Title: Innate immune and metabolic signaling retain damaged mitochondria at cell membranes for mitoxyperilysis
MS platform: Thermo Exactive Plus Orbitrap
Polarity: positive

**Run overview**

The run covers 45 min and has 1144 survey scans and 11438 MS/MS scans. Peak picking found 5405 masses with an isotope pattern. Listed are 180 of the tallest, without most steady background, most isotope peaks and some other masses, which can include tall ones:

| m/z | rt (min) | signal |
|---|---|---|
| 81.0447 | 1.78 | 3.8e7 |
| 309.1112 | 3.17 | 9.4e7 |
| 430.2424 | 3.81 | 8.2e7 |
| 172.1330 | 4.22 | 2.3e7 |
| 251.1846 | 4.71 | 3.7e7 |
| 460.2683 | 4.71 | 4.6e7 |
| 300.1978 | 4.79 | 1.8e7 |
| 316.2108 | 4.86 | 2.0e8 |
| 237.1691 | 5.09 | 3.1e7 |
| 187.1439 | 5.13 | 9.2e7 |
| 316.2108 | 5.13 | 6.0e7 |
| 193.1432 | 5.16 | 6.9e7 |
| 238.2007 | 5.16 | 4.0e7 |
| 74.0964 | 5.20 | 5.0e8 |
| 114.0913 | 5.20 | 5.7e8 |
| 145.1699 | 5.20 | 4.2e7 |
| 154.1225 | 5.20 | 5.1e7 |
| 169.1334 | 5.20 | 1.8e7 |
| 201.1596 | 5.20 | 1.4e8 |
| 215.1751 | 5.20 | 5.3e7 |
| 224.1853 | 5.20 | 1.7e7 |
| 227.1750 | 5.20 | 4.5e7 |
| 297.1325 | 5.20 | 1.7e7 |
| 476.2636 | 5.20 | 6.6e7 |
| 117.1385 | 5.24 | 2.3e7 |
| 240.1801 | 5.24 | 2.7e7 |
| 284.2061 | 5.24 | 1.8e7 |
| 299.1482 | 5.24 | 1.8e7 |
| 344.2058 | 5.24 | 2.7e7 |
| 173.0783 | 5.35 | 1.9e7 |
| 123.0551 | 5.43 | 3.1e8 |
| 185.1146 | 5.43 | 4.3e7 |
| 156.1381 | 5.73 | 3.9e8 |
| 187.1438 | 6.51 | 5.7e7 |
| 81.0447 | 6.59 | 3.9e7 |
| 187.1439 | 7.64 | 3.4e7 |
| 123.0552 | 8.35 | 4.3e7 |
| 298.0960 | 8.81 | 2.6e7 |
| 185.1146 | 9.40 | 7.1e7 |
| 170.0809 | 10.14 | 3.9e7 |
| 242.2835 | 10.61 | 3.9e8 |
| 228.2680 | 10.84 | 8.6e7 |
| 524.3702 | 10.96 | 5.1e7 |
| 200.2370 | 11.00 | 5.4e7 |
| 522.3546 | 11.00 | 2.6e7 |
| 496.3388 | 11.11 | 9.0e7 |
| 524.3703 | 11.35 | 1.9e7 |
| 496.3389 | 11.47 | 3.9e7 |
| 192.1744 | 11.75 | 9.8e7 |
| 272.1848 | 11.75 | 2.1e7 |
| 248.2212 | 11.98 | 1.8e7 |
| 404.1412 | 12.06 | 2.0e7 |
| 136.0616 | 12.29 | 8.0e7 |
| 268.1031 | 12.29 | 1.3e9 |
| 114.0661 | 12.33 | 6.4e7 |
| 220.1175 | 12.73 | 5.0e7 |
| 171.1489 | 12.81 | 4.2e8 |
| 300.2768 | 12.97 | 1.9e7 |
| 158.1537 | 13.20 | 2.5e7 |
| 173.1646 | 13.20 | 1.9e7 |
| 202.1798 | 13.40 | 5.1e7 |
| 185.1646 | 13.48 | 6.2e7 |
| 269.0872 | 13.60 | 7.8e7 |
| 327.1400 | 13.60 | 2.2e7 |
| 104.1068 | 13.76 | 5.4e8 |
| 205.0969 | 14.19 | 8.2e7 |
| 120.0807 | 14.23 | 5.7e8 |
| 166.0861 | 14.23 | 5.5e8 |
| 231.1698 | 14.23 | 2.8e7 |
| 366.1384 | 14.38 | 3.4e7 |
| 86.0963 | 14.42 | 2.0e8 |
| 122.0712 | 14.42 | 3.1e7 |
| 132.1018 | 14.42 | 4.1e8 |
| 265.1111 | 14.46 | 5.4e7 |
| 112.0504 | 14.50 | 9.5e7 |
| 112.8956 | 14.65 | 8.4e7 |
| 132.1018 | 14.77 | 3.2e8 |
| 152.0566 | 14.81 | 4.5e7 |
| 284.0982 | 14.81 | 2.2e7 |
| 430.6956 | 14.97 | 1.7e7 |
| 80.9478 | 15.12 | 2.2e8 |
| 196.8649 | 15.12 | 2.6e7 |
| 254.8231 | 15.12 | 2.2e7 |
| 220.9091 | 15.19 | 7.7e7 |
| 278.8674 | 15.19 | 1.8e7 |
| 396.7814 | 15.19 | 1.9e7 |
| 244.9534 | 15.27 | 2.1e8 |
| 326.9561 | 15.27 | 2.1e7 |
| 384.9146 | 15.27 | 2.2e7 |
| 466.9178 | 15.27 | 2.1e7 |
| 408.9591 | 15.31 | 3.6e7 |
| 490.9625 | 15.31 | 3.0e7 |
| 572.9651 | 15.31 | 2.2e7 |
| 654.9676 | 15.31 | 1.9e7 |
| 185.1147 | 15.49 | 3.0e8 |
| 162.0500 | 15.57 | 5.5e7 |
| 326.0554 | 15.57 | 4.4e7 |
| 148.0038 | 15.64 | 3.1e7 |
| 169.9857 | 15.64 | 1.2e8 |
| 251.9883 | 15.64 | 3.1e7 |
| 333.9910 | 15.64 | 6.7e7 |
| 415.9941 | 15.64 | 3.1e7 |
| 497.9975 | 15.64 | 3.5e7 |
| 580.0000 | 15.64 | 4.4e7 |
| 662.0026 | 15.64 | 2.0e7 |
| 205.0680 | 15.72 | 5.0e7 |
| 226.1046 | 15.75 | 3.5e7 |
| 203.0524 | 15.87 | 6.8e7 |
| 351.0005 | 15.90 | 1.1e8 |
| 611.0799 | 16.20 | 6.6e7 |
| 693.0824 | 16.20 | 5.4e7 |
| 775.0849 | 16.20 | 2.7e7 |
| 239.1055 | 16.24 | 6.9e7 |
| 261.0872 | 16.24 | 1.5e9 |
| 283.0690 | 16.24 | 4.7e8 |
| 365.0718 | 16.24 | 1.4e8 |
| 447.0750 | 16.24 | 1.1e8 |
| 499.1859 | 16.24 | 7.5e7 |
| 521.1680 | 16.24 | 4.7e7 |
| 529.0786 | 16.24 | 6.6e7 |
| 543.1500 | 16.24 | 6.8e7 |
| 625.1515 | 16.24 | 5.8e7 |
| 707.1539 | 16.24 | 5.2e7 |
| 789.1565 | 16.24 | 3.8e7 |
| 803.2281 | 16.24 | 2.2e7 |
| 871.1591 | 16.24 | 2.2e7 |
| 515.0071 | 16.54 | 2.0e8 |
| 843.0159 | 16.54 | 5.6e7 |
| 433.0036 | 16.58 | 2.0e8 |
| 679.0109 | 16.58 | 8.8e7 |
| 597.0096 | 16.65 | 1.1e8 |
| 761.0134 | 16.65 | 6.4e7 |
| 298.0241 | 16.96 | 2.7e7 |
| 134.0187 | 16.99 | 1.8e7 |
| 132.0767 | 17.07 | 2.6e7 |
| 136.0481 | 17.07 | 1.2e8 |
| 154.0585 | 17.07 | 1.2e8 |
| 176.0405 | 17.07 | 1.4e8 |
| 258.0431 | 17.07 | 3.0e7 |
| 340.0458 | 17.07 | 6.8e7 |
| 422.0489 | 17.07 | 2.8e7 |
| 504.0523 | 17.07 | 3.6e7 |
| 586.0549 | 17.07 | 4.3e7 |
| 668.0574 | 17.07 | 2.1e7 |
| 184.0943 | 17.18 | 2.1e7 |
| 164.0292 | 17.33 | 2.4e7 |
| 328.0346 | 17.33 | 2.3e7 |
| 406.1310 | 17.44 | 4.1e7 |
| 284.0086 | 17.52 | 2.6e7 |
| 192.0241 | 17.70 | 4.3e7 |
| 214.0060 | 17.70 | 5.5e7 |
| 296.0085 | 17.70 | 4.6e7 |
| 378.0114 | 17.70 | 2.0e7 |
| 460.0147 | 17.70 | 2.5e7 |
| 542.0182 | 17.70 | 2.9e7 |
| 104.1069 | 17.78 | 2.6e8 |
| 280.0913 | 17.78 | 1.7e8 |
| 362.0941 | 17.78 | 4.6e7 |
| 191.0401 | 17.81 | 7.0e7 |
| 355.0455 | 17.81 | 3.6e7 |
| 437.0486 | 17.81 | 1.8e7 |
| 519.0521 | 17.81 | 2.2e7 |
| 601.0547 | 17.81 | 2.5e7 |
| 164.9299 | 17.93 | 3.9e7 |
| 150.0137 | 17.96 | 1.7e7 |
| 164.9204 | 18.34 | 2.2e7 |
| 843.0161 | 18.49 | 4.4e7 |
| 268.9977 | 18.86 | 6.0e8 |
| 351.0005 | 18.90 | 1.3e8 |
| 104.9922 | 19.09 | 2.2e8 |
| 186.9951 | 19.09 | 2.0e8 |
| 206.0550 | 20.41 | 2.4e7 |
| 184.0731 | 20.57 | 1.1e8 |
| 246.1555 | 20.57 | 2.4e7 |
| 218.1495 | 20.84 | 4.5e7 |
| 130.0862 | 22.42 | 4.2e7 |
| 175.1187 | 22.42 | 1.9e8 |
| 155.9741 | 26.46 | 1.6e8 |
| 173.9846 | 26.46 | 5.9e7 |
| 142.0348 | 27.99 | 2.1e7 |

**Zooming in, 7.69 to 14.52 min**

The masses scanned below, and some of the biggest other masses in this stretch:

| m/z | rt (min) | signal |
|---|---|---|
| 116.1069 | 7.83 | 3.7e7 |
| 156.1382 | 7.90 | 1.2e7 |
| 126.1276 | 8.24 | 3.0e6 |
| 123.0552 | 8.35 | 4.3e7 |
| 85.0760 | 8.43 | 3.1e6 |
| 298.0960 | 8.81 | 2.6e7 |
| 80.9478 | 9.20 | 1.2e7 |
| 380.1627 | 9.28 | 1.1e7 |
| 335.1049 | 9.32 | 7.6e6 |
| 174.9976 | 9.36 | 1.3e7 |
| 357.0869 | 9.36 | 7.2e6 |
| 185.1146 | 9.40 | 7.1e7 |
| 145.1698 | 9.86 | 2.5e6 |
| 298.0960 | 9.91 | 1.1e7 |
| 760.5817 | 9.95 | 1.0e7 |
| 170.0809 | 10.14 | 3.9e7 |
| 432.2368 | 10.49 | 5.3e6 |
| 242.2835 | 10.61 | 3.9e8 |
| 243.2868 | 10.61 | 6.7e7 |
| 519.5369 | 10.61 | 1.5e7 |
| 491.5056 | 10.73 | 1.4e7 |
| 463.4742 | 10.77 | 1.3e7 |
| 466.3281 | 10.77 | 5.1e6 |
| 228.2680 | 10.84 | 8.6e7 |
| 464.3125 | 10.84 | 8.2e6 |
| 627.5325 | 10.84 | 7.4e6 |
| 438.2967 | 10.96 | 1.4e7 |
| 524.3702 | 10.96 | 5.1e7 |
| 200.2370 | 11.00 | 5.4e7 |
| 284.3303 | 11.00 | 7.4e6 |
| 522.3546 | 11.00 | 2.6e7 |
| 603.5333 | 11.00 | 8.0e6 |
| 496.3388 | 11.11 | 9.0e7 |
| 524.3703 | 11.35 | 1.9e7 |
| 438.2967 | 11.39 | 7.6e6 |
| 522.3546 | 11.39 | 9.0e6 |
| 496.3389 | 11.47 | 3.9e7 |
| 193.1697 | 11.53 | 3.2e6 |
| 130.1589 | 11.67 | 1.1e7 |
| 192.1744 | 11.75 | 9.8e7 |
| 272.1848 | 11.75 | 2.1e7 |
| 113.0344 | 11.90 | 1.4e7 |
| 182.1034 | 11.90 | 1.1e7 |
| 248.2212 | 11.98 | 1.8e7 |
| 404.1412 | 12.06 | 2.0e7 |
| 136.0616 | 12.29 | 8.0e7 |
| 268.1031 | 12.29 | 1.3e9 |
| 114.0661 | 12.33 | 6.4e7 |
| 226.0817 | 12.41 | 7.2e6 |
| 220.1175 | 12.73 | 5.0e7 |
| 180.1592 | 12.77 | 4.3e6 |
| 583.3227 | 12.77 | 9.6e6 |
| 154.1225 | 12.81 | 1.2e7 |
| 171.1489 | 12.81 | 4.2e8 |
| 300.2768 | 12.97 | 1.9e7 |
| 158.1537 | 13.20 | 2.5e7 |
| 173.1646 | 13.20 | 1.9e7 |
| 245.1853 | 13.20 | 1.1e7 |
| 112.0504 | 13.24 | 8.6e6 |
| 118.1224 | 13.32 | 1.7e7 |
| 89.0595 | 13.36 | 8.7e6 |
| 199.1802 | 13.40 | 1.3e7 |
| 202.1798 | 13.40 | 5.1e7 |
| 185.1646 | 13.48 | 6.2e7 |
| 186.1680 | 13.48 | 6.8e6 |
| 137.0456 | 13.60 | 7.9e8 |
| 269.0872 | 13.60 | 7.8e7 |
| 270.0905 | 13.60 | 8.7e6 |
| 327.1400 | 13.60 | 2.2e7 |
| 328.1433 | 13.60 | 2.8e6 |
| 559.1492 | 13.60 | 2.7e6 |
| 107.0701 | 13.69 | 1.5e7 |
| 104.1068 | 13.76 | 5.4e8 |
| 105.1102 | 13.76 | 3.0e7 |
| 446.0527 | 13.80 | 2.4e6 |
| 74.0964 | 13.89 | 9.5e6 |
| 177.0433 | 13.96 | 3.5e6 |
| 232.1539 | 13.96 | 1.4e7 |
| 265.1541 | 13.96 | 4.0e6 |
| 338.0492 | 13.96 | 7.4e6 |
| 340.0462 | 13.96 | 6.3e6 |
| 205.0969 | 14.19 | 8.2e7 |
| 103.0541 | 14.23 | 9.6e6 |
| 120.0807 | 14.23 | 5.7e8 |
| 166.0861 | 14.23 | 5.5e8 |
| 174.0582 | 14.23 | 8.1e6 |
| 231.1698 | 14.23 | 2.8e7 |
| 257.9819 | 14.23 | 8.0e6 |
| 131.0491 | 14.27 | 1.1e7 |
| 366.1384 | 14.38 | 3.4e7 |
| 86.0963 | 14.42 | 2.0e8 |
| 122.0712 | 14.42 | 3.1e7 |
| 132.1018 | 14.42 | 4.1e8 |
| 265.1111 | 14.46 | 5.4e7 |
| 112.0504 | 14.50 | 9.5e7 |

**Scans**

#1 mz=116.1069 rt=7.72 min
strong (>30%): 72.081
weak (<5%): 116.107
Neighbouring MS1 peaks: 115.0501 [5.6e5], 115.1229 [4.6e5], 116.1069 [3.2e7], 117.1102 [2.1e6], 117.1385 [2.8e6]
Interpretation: Composition C6H14NO+; not identified further. A better scan would help confirm this. (p = 0.98).
Annotated peaks: 116.107 C6H14NO+ precursor; 72.081 C4H10N+ (C2H4O lost)

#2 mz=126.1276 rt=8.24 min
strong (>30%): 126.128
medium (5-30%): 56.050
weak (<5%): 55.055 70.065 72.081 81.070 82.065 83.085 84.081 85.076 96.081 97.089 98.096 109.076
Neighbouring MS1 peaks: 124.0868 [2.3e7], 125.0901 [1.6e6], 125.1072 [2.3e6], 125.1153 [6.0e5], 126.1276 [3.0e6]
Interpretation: Ion C8H16N+, likely [M+H]+ of C8H15N; structure open. (p = 0.73).
Annotated peaks: 126.128 C8H16N+ precursor; 98.096 C6H12N+ (C2H4 lost); 96.081 C6H10N+ (C2H6 lost); 84.081 C5H10N+ (C3H6 lost); 83.085 C6H11+ (C2H5N lost); 82.065 C5H8N+ (C3H8 lost); 81.070 C6H9+ (C2H7N lost); 72.081 C4H10N+ (C4H6 lost); 70.065 C4H8N+ (C4H8 lost); 56.050 C3H6N+ (C5H10 lost); 55.055 C4H7+ (C4H9N lost)

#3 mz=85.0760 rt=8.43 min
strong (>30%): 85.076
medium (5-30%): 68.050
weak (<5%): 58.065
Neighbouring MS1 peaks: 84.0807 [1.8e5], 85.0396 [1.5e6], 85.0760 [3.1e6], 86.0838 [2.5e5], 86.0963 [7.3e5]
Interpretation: Ion C4H9N2+, likely [M+H]+ of C4H8N2; structure open. (p = 0.70).
Possible structures for C4H8N2 [M+H]+ (probability): 0.12 4-aminobutanenitrile, N#CCCCN; 0.04 3,4-dihydro-2H-pyrrol-5-amine, NC1=NCCC1; 0.84 something else
Annotated peaks: 85.076 C4H9N2+ precursor; 68.050 C4H6N+ (NH3 lost); 58.065 C3H8N+ (HCN lost)

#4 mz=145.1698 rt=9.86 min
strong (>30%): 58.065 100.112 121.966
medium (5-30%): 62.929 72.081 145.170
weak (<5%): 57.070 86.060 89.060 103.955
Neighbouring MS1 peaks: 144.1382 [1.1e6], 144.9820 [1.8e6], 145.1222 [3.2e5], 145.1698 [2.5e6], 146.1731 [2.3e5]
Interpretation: Ion C8H21N2+, likely [M+H]+ of C8H20N2; structure open. (p = 0.99). Class: Organonitrogen compounds.
Possible structures for C8H20N2 [M+H]+ (probability): 0.08 1-N,1-N,3-N,3-N-tetramethylbutane-1,3-diamine, CC(CCN(C)C)N(C)C; 0.03 1-N,3-N-diethylbutane-1,3-diamine, CCNCCC(C)NCC; 0.89 something else
Annotated peaks: 145.170 C8H21N2+ precursor; 100.112 C6H14N+ (C2H7N lost); 72.081 C4H10N+ (C4H11N lost); 58.065 C3H8N+ (C5H13N lost)

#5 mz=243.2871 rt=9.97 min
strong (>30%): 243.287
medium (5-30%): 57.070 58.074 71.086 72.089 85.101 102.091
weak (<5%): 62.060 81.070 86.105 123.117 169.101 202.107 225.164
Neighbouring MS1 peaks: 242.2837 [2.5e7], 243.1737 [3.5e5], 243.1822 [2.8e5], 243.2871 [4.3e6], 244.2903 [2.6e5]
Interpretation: Composition C16H36N+; not identified further. The selected precursor is its M+1 isotope peak. (p = 0.97)

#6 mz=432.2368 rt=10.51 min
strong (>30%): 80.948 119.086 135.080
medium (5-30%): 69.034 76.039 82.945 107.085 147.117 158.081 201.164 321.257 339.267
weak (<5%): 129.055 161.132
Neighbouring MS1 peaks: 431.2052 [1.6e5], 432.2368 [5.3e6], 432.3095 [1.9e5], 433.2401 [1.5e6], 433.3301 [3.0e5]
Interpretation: Tentative composition C24H34NO6+. (p = 0.52).
Annotated peaks: 201.164 C15H21+; 161.132 C12H17+; 158.081 C7H12NO3+; 147.117 C11H15+; 135.080 C9H11O+; 129.055 C6H9O3+; 119.086 C9H11+; 107.085 C8H11+; 76.039 C2H6NO2+; 69.034 C4H5O+

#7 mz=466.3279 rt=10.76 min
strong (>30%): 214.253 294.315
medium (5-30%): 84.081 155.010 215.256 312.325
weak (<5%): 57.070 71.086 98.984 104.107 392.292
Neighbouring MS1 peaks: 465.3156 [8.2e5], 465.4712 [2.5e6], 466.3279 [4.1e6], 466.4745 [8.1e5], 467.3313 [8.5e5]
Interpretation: Ion C23H49NO6P+, likely [M+H]+ of C23H48NO6P; structure open. (p = 0.86).
Annotated peaks: 392.292 C20H43NO4P+ (C3H6O2 lost); 312.325 C20H42NO+ (C3H7O5P lost); 294.315 C20H40N+ (C3H9O6P lost); 214.253 C14H32N+; 155.010 C3H8O5P+; 84.081 C5H10N+

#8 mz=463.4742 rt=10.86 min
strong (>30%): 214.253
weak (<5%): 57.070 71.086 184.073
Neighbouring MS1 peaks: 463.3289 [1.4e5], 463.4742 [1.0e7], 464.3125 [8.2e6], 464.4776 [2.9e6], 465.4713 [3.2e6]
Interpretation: Formula candidates: C29H59N4+, score 0.26. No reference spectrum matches.

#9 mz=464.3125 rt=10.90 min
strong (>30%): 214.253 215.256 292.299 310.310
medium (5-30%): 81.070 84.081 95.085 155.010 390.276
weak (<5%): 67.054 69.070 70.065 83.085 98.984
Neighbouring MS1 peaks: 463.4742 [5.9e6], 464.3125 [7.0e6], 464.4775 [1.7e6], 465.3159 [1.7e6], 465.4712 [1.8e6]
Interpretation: Probably LPE O-18:2, C23H46NO6P, as [M+H]+. (p = 0.89).
Annotated peaks: 390.276 C20H41NO4P+ (C3H6O2 lost); 310.310 C20H40NO+ (C3H7O5P lost); 292.299 C20H38N+ (C3H9O6P lost); 214.253 C14H32N+; 155.010 C3H8O5P+; 98.984 H4O4P+; 95.085 C7H11+; 84.081 C5H10N+; 83.085 C6H11+; 81.070 C6H9+; 69.070 C5H9+; 67.054 C5H7+

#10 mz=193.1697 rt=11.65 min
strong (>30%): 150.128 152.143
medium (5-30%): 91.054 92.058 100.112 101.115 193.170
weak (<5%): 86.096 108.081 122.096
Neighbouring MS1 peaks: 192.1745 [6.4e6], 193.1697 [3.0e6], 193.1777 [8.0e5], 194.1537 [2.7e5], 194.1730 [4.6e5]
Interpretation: Tentative composition C12H21N2+. (p = 0.86).
Annotated peaks: 193.170 C12H21N2+ precursor; 152.143 C10H18N+ (C2H3N lost); 150.128 C10H16N+ (C2H5N lost); 100.112 C6H14N+ (C6H7N lost); 91.054 C7H7+ (C5H14N2 lost)

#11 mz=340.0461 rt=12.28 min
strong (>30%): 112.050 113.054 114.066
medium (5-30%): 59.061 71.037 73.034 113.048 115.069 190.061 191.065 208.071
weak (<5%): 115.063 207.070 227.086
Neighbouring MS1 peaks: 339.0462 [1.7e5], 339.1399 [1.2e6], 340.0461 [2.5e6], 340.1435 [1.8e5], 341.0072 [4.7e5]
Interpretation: By mass alone: 114.066 C4H8N3O+, 112.050 C4H6N3O+, 59.061 C2H7N2+. Formula: undetermined. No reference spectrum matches.

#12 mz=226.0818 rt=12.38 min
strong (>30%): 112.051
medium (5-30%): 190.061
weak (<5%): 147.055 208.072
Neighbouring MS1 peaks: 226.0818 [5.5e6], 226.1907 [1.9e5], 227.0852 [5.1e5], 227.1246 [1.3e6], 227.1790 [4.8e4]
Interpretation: Tentatively Ancitabine, N=c1ccn2c(n1)OC1C(O)C(CO)OC12 (C9H11N3O4, [M+H]+). (p = 0.60).
Possible structures for C9H11N3O4 [M+H]+ (probability): 0.60 Ancitabine, N=c1ccn2c(n1)OC1C(O)C(CO)OC12; 0.08 3'-deoxy-3',4'-didehydro-cytidine, Nc1ccn(C2OC(CO)=CC2O)c(=O)n1; 0.08 N=c1ccn2c(n1)OCC1C(O)C(O)OC12; 0.07 N=c1ccn2c(n1)OC1C(CO)C(O)OC12; 0.17 something else
Annotated peaks: 190.061 C9H8N3O2+ (2 H2O lost); 147.055 C8H7N2O+ (CH5NO3 lost); 112.051 C4H6N3O+ (C5H6O3 lost)

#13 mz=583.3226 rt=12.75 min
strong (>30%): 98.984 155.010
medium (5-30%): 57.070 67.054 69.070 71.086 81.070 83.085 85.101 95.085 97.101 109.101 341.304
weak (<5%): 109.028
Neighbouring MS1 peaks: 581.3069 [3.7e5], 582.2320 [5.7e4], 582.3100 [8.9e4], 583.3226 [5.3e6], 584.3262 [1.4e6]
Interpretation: Probably LPI 18:0, C27H53O12P, as [M+H-H2O]+. (p = 0.84).
Annotated peaks: 341.304 C21H41O3+; 155.010 C3H8O5P+; 109.101 C8H13+; 109.028 C6H5O2+; 98.984 H4O4P+; 97.101 C7H13+; 95.085 C7H11+; 85.101 C6H13+; 83.085 C6H11+; 81.070 C6H9+; 71.086 C5H11+; 69.070 C5H9+; 67.054 C5H7+; 57.070 C4H9+

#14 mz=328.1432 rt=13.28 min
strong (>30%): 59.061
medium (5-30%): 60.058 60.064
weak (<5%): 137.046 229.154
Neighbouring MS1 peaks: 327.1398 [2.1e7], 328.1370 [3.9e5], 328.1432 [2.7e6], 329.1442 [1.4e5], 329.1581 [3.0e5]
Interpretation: By mass alone: 59.061 C2H7N2+. Formula candidates: C21H18N3O+, score 0.59; C13H22N5O3S+, score 0.27. The first would be C21H17N3O as [M+H]+. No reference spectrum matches.

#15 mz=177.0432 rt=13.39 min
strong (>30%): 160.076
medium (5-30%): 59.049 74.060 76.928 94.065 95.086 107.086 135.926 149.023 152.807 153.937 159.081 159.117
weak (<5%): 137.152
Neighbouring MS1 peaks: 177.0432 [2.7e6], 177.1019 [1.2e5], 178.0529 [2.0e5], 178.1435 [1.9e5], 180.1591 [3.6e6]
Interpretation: By mass alone: 94.065 C6H8N+, 74.060 C3H8NO+, 59.049 C3H7O+. Formula: undetermined. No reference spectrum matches.

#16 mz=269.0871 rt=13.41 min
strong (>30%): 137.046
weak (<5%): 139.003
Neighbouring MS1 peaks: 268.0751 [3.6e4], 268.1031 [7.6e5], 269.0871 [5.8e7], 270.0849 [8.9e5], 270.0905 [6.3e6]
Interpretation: Likely Inosine, O=c1nc[nH]c2c1ncn2C1OC(CO)C(O)C1O (C10H12N4O5, [M+H]+). (p = 0.74).
Possible structures for C10H12N4O5 [M+H]+ (probability): 0.74 Inosine, O=c1nc[nH]c2c1ncn2C1OC(CO)C(O)C1O; 0.10 Allopurinol riboside, OCC1OC(n2ncc3c(O)ncnc32)C(O)C1O; 0.16 something else
Annotated peaks: 137.046 C5H5N4O+ (C5H8O4 lost)

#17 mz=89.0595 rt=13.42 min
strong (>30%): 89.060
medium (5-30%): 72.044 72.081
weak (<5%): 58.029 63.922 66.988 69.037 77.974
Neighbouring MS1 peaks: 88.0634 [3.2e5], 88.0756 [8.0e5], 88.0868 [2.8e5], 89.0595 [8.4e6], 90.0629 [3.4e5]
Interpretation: Tentative composition C4H9O2+. Another ion of the same compound would help confirm this.

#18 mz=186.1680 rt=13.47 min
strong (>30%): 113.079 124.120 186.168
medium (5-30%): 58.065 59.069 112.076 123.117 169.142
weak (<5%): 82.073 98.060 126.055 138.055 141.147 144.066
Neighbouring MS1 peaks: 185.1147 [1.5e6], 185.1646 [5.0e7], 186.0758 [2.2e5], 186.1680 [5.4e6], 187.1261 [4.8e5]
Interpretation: Composition C10H21N2O+; not identified further. The selected precursor is its M+1 isotope peak.

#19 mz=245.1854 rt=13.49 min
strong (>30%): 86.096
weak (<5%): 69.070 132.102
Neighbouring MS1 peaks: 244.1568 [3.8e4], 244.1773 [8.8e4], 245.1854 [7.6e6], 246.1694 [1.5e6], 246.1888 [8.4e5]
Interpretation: Ion C12H25N2O3+, likely [M+H]+ of C12H24N2O3; structure open. (p = 1.00). Class: Carboxylic acids and derivatives.
Possible structures for C12H24N2O3 [M+H]+ (probability): 0.06 Isoleucylisoleucine, CCC(C)C(N)C(=O)NC(C(=O)O)C(C)CC; 0.05 Leucylleucine, CC(C)CC(N)C(=O)NC(CC(C)C)C(=O)O; 0.05 H-Leu-Ile-OH, CCC(C)C(NC(=O)C(N)CC(C)C)C(=O)O; 0.04 H-Ile-Leu-OH, CCC(C)C(N)C(=O)NC(CC(C)C)C(=O)O; 0.80 something else
Annotated peaks: 86.096 C5H12N+ (C7H13NO3 lost); 69.070 C5H9+ (C7H16N2O3 lost)

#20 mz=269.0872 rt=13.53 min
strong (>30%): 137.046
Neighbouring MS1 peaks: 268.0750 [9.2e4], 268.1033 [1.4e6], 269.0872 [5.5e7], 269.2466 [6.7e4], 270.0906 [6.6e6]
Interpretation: Likely Inosine, O=c1nc[nH]c2c1ncn2C1OC(CO)C(O)C1O (C10H12N4O5, [M+H]+). (p = 0.74).
Possible structures for C10H12N4O5 [M+H]+ (probability): 0.74 Inosine, O=c1nc[nH]c2c1ncn2C1OC(CO)C(O)C1O; 0.10 Allopurinol riboside, OCC1OC(n2ncc3c(O)ncnc32)C(O)C1O; 0.16 something else
Annotated peaks: 137.046 C5H5N4O+ (C5H8O4 lost)

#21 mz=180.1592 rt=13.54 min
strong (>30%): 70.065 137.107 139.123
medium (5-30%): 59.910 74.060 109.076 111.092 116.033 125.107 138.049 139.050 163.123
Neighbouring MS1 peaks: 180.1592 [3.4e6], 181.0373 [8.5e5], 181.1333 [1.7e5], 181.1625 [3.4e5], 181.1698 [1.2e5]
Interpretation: Formula: undetermined. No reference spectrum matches.

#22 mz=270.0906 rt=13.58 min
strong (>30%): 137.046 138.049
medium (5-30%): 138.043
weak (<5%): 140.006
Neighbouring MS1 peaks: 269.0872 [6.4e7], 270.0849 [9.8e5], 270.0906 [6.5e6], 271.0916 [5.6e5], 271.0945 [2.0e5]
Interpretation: Tentatively Inosine, O=c1nc[nH]c2c1ncn2C1OC(CO)C(O)C1O (C10H12N4O5, [M+H]+). The selected precursor is its M+1 isotope peak. (p = 0.69)

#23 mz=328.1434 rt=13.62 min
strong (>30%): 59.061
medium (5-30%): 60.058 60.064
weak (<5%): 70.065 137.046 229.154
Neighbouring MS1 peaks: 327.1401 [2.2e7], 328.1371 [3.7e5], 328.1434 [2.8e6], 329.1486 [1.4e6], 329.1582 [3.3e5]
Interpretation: Formula candidates: C21H18N3O+, score 0.81. The first would be C21H17N3O as [M+H]+. If C21H18N3O+: fragments: 70.065 C4H8N+, 59.061 C2H7N2+. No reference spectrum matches.

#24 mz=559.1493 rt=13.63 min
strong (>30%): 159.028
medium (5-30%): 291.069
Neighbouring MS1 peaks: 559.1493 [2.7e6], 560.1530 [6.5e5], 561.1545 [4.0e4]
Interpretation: Composition C20H24N8NaO10+; not identified further. (p = 0.99). Class: Purine nucleosides.
Annotated peaks: 159.028 C5H4N4NaO+

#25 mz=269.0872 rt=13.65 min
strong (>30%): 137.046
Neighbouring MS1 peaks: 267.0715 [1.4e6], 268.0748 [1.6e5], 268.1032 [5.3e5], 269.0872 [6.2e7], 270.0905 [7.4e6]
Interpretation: Likely Inosine, O=c1nc[nH]c2c1ncn2C1OC(CO)C(O)C1O (C10H12N4O5, [M+H]+). (p = 0.74).
Possible structures for C10H12N4O5 [M+H]+ (probability): 0.74 Inosine, O=c1nc[nH]c2c1ncn2C1OC(CO)C(O)C1O; 0.10 Allopurinol riboside, OCC1OC(n2ncc3c(O)ncnc32)C(O)C1O; 0.16 something else
Annotated peaks: 137.046 C5H5N4O+ (C5H8O4 lost)

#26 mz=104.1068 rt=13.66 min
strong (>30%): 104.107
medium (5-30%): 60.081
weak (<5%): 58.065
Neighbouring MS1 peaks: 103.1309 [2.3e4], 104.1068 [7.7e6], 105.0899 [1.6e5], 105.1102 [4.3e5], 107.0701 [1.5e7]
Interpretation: Likely Choline, C[N+](C)(C)CCO (C5H14NO, [M]+). (p = 0.74). Class: Organonitrogen compounds.
Possible structures for C5H14NO [M]+ (probability): 0.74 Choline, C[N+](C)(C)CCO; 0.26 something else
Annotated peaks: 104.107 C5H14NO+ precursor; 60.081 C3H10N+ protonated trimethylamine; 58.065 C3H8N+ dimethyliminium

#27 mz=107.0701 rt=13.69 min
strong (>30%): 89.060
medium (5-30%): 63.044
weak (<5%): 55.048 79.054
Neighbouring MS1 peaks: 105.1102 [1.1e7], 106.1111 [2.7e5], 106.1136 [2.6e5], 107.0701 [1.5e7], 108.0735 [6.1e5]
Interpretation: [M+H]+ of C4H10O3; a weak lead is Diethylene glycol, OCCOCCO or something close to it. (p = 0.52).
Possible structures for C4H10O3 [M+H]+ (probability): 0.47 Diethylene glycol, OCCOCCO; 0.53 something else
Annotated peaks: 89.060 C4H9O2+ (H2O lost); 63.044 C2H7O2+ (C2H4O lost)

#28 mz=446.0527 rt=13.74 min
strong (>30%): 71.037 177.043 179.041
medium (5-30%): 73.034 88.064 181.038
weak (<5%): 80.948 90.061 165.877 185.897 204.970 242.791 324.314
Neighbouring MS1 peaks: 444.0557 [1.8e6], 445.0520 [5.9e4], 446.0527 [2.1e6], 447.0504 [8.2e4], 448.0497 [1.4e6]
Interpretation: Formula: undetermined. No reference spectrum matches.

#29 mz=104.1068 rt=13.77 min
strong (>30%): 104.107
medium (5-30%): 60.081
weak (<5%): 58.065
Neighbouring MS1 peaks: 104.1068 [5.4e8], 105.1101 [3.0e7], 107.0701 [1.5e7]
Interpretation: Likely Choline, C[N+](C)(C)CCO (C5H14NO, [M]+). (p = 0.74).
Possible structures for C5H14NO [M]+ (probability): 0.74 Choline, C[N+](C)(C)CCO; 0.26 something else
Annotated peaks: 104.107 C5H14NO+ precursor; 60.081 C3H10N+ protonated trimethylamine; 58.065 C3H8N+ dimethyliminium

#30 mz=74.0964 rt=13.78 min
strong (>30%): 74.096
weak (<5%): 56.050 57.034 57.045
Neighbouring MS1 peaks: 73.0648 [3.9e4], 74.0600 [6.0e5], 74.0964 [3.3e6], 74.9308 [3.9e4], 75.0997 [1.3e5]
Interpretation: Composition C4H12N+; not identified further. A better scan would help confirm this.

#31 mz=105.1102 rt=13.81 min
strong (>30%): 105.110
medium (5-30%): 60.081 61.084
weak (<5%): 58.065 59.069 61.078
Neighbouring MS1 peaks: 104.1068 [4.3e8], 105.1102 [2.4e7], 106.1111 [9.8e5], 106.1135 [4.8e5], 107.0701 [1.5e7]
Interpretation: Composition C5H14NO+; not identified further. The selected precursor is its M+1 isotope peak.

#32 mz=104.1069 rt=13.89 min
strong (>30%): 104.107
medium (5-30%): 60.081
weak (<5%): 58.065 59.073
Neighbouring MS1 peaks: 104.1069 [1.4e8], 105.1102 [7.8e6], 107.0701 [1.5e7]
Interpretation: Likely Choline, C[N+](C)(C)CCO (C5H14NO, [M]+). (p = 0.74).
Possible structures for C5H14NO [M]+ (probability): 0.74 Choline, C[N+](C)(C)CCO; 0.26 something else
Annotated peaks: 104.107 C5H14NO+ precursor; 60.081 C3H10N+ protonated trimethylamine; 58.065 C3H8N+ dimethyliminium

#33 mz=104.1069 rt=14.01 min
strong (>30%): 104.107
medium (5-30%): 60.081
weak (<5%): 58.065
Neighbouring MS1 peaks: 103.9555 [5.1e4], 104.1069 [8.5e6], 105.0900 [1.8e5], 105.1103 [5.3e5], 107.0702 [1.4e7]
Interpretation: Likely Choline, C[N+](C)(C)CCO (C5H14NO, [M]+). (p = 0.74).
Possible structures for C5H14NO [M]+ (probability): 0.74 Choline, C[N+](C)(C)CCO; 0.26 something else
Annotated peaks: 104.107 C5H14NO+ precursor; 60.081 C3H10N+ protonated trimethylamine; 58.065 C3H8N+ dimethyliminium

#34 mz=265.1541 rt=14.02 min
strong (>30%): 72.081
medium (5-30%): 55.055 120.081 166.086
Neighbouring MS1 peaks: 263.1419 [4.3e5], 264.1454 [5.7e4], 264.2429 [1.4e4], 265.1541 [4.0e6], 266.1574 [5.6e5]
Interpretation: Likely Valylphenylalanine, CC(C)C(N)C(=O)NC(Cc1ccccc1)C(=O)O or a close isomer (C14H20N2O3, [M+H]+). (p = 0.77).
Annotated peaks: 166.086 C9H12NO2+ (C5H9NO lost); 120.081 C8H10N+ (C6H11NO3 lost); 72.081 C4H10N+ (C10H11NO3 lost); 55.055 C4H7+

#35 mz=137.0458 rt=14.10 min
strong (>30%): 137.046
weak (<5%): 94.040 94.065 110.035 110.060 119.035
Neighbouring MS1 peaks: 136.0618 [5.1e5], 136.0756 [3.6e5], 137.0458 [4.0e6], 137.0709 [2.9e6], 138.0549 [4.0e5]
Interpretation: Ion C5H5N4O+, likely [M+H]+ of C5H4N4O; structure open. (p = 1.00).
Possible structures for C5H4N4O [M+H]+ (probability): 0.38 Hypoxanthine, Oc1ncnc2nc[nH]c12; 0.13 Allopurinol, Oc1ncnc2n[nH]cc12; 0.08 2-Hydroxypurine, O=c1ncc2[nH]cnc2[nH]1; 0.41 something else
Annotated peaks: 137.046 C5H5N4O+ precursor; 119.035 C5H3N4+ (H2O lost); 110.035 C4H4N3O+ (HCN lost); 94.040 C4H4N3+ (HNCO lost)

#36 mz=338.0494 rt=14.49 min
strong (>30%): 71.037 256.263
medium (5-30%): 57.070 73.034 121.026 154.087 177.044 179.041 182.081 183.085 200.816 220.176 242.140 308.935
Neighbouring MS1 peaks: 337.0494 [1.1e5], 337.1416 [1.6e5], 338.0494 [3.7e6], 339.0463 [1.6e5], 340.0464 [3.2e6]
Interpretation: By mass alone: 154.087 C8H12NO2+, 57.070 C4H9+. Formula: undetermined. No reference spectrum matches.

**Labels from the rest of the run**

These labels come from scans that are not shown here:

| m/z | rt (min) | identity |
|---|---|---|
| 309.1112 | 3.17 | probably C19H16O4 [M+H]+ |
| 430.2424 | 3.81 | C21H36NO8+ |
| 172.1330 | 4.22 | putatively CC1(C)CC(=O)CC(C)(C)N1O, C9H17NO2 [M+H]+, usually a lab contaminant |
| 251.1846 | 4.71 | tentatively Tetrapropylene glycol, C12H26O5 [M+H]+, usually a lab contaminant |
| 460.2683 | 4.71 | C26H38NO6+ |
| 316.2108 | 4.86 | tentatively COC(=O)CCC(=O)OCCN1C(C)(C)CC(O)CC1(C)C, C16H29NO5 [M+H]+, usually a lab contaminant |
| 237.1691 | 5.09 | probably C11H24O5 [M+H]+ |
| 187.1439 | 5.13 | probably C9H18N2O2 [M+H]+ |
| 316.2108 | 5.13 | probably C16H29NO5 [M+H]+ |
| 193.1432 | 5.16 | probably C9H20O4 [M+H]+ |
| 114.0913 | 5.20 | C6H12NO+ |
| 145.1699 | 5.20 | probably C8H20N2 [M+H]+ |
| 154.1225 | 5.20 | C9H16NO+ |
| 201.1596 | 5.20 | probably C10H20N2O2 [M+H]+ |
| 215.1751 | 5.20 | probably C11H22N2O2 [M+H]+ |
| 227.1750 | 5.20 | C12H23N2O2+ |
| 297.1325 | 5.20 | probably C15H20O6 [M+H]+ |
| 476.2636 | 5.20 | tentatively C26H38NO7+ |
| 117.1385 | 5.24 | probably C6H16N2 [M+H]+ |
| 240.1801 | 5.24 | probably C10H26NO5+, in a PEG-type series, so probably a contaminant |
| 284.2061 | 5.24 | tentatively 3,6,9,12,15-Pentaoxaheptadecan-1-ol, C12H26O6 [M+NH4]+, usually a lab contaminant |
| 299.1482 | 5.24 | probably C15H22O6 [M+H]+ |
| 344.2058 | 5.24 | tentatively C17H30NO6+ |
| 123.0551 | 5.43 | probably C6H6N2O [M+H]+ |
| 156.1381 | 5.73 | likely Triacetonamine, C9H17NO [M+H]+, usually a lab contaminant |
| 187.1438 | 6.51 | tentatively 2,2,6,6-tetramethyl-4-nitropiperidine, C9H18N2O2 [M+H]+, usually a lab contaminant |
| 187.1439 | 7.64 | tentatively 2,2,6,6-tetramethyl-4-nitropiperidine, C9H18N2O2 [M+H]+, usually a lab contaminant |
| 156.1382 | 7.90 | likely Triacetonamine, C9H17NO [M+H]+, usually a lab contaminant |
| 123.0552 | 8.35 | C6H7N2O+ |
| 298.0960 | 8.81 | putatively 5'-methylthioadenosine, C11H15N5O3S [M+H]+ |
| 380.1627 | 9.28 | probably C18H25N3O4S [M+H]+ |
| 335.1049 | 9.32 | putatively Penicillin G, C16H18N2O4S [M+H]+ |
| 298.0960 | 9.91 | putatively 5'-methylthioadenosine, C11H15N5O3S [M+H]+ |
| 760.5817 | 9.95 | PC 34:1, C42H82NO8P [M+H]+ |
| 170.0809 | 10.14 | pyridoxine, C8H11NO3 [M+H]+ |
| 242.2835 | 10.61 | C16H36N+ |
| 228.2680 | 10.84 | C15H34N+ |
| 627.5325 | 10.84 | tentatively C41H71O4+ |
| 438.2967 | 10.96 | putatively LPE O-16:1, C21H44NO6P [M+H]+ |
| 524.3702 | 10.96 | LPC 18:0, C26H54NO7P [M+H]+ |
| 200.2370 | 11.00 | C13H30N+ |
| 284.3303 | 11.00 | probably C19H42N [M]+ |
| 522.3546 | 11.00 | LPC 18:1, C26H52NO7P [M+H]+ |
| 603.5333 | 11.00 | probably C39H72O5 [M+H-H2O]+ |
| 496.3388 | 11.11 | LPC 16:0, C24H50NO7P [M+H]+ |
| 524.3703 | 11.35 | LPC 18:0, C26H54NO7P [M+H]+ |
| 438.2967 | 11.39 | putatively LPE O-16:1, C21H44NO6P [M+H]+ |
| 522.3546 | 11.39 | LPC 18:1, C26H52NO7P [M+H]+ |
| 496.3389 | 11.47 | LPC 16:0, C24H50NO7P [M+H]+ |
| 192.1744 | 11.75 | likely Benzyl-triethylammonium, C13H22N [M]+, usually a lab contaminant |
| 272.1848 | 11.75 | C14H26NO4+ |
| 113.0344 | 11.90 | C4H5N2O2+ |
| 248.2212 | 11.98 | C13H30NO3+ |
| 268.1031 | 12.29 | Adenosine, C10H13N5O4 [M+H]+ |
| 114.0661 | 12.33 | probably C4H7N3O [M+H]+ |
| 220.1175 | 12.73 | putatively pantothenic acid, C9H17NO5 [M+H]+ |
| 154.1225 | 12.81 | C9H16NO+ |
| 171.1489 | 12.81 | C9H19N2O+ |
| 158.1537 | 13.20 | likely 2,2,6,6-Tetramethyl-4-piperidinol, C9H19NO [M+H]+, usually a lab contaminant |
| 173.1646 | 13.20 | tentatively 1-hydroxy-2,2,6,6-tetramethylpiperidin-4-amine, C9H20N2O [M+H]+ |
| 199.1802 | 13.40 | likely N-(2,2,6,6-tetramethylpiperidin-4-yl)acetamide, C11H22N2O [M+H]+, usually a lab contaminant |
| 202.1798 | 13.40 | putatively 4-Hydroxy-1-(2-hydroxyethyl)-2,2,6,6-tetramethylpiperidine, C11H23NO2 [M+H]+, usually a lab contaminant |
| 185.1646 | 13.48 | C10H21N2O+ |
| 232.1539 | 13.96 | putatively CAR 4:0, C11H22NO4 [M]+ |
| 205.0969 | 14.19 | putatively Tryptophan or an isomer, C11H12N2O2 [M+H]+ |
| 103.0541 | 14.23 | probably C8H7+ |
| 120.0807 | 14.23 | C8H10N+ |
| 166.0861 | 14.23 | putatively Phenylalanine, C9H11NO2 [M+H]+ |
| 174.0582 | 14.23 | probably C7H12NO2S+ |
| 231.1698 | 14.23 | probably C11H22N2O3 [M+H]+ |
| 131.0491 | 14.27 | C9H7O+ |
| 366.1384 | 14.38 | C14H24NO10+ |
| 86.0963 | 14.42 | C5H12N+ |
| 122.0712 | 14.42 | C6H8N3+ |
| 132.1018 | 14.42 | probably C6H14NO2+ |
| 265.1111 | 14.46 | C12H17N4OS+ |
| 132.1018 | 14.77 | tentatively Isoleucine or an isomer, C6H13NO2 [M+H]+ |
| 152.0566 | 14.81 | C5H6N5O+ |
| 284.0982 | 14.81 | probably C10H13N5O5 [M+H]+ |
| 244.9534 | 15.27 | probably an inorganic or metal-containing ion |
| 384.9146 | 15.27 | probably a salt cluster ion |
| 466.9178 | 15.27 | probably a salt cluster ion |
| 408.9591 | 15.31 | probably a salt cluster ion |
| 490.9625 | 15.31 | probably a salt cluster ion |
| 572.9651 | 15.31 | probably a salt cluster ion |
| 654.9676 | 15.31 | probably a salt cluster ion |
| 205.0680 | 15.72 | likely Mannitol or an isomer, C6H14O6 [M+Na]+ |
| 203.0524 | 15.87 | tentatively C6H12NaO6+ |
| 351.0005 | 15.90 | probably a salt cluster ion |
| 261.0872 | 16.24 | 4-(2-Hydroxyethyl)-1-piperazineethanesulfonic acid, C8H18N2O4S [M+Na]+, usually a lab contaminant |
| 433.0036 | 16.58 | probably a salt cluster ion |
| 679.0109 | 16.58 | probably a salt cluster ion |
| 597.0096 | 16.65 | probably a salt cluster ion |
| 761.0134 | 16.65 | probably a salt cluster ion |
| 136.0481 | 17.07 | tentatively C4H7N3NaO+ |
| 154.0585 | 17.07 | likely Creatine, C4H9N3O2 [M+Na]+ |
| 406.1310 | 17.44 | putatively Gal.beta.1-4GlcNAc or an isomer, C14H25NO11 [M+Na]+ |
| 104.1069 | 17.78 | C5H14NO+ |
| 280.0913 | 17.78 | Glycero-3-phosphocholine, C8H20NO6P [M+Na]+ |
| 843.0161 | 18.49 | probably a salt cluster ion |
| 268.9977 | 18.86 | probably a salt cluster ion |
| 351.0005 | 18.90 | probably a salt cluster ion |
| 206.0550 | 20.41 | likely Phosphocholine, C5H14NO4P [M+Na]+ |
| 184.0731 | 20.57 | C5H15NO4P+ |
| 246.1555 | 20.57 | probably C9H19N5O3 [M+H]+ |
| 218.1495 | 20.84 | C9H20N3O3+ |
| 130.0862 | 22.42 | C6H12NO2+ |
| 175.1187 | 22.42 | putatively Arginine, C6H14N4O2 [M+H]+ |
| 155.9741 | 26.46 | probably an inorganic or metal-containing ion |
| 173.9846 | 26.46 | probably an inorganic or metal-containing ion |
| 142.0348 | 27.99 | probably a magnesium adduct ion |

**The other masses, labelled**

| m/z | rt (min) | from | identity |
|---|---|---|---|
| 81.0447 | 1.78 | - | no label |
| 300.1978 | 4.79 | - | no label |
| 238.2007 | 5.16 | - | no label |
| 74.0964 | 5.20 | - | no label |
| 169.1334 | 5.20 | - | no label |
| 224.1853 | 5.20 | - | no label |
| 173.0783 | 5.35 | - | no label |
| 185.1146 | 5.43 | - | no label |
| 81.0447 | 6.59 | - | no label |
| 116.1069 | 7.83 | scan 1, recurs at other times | probably C6H14NO+ (perhaps background, or a peak's tail) |
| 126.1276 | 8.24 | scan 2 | probably C8H15N [M+H]+ |
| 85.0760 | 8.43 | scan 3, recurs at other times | probably C4H8N2 [M+H]+ (perhaps background, or a peak's tail) |
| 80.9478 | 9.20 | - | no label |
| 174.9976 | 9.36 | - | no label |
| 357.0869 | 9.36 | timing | probably [M+Na]+ of the molecule that gives 335.1049 (putatively Penicillin G) |
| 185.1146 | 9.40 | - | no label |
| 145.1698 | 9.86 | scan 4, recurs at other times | probably C8H20N2 [M+H]+ (perhaps background, or a peak's tail) |
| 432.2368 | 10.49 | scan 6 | tentatively C24H34NO6+ |
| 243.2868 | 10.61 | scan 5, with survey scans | probably an isotope peak of 242.2835 |
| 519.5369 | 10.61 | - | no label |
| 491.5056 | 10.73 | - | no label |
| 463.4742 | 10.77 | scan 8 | no label |
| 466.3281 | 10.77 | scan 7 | probably C23H48NO6P [M+H]+ |
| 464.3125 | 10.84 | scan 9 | likely LPE O-18:2, C23H46NO6P [M+H]+ |
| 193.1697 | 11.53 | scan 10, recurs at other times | tentatively C12H21N2+ (perhaps background, or a peak's tail) |
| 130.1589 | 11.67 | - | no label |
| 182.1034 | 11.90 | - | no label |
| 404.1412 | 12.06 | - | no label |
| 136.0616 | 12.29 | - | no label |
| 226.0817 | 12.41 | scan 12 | tentatively Ancitabine, C9H11N3O4 [M+H]+ |
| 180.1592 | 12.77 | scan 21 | no label |
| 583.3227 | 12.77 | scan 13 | likely LPI 18:0, C27H53O12P [M+H-H2O]+ |
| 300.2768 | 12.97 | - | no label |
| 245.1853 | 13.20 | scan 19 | probably C12H24N2O3 [M+H]+ |
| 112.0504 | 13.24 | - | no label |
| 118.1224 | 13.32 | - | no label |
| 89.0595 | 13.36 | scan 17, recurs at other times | tentatively C4H9O2+ (perhaps background, or a peak's tail) |
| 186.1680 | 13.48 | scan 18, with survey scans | probably an isotope peak of 185.1646 |
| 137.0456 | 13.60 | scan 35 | probably C5H4N4O [M+H]+ |
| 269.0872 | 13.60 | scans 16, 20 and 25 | likely Inosine, C10H12N4O5 [M+H]+ |
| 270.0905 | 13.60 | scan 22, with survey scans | probably an isotope peak of 269.0872 |
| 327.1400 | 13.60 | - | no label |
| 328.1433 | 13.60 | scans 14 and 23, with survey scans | probably an isotope peak of 327.1400 |
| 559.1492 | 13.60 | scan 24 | C20H24N8NaO10+ |
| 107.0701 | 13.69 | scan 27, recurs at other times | tentatively Diethylene glycol or an isomer, C4H10O3 [M+H]+, usually a lab contaminant (perhaps background, or a peak's tail) |
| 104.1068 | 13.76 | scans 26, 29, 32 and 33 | likely Choline, C5H14NO [M]+ |
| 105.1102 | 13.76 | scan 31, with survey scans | probably an isotope peak of 104.1068 |
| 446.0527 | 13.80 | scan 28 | no label |
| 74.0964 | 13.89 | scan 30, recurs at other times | probably C4H12N+ (perhaps background, or a peak's tail) |
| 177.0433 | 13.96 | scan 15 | no label |
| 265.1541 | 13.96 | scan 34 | likely Valylphenylalanine or an isomer, C14H20N2O3 [M+H]+ |
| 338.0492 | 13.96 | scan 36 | no label |
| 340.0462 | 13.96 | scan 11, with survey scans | probably an isotope peak of 338.0492 |
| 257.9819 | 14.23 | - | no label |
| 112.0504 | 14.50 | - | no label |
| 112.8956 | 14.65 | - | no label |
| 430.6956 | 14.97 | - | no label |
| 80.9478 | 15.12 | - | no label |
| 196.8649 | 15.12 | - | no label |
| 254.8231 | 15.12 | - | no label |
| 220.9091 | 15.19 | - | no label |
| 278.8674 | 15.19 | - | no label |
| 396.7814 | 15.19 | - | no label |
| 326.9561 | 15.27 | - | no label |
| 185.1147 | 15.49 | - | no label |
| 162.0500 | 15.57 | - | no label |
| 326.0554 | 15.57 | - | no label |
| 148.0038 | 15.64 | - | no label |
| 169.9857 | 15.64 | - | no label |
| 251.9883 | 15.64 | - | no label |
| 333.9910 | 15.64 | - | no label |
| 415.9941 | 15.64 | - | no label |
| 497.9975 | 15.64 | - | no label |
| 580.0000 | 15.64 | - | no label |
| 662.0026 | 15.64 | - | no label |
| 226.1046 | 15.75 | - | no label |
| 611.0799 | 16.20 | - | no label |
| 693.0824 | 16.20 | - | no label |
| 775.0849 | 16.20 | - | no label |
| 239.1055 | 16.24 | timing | probably [M+H]+ of the molecule that gives 261.0872 (C8H18N2O4S), usually a lab contaminant |
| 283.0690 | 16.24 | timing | probably [M+2Na-H]+ of the molecule that gives 261.0872 (C8H18N2O4S), usually a lab contaminant |
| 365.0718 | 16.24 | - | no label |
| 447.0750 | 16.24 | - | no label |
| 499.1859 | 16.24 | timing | probably [2M+Na]+ of the molecule that gives 261.0872 (C8H18N2O4S), usually a lab contaminant |
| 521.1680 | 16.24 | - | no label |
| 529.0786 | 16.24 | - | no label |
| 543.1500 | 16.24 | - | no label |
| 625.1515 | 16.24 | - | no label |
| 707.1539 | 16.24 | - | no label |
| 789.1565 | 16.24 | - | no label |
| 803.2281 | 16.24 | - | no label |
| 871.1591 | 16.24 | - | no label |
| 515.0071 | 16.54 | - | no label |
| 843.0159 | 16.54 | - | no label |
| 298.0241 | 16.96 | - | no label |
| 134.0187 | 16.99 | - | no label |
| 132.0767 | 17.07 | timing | probably [M+H]+ of the molecule that gives 154.0585 (likely Creatine) |
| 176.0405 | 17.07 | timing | probably [M+2Na-H]+ of the molecule that gives 154.0585 (likely Creatine) |
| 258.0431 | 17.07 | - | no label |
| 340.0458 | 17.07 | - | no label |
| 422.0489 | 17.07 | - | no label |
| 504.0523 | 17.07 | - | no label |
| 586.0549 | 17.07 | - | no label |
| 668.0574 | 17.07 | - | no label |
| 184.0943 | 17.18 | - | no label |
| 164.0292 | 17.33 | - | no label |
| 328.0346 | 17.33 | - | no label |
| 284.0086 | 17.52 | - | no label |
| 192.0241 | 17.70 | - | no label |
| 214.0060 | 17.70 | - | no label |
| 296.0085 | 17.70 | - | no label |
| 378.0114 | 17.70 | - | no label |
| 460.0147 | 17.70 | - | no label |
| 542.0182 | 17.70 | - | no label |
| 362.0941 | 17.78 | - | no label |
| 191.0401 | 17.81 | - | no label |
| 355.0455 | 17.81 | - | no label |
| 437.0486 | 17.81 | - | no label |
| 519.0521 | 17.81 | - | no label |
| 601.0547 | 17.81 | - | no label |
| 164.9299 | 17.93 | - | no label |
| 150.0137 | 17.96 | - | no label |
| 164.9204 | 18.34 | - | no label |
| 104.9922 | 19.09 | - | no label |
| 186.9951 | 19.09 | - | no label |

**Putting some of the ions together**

- At 9.32 min, 2 masses probably come from one molecule, putatively Penicillin G (C16H18N2O4S): 335.1049 [M+H]+ and 357.0869 [M+Na]+.
- At 16.24 min, 4 masses probably come from one molecule, 4-(2-Hydroxyethyl)-1-piperazineethanesulfonic acid (C8H18N2O4S), usually a lab contaminant: 261.0872 [M+Na]+, 239.1055 [M+H]+, 283.0690 [M+2Na-H]+ and 499.1859 [2M+Na]+.
- At 17.07 min, 3 masses probably come from one molecule, likely Creatine (C4H9N3O2): 154.0585 [M+Na]+, 132.0767 [M+H]+ and 176.0405 [M+2Na-H]+.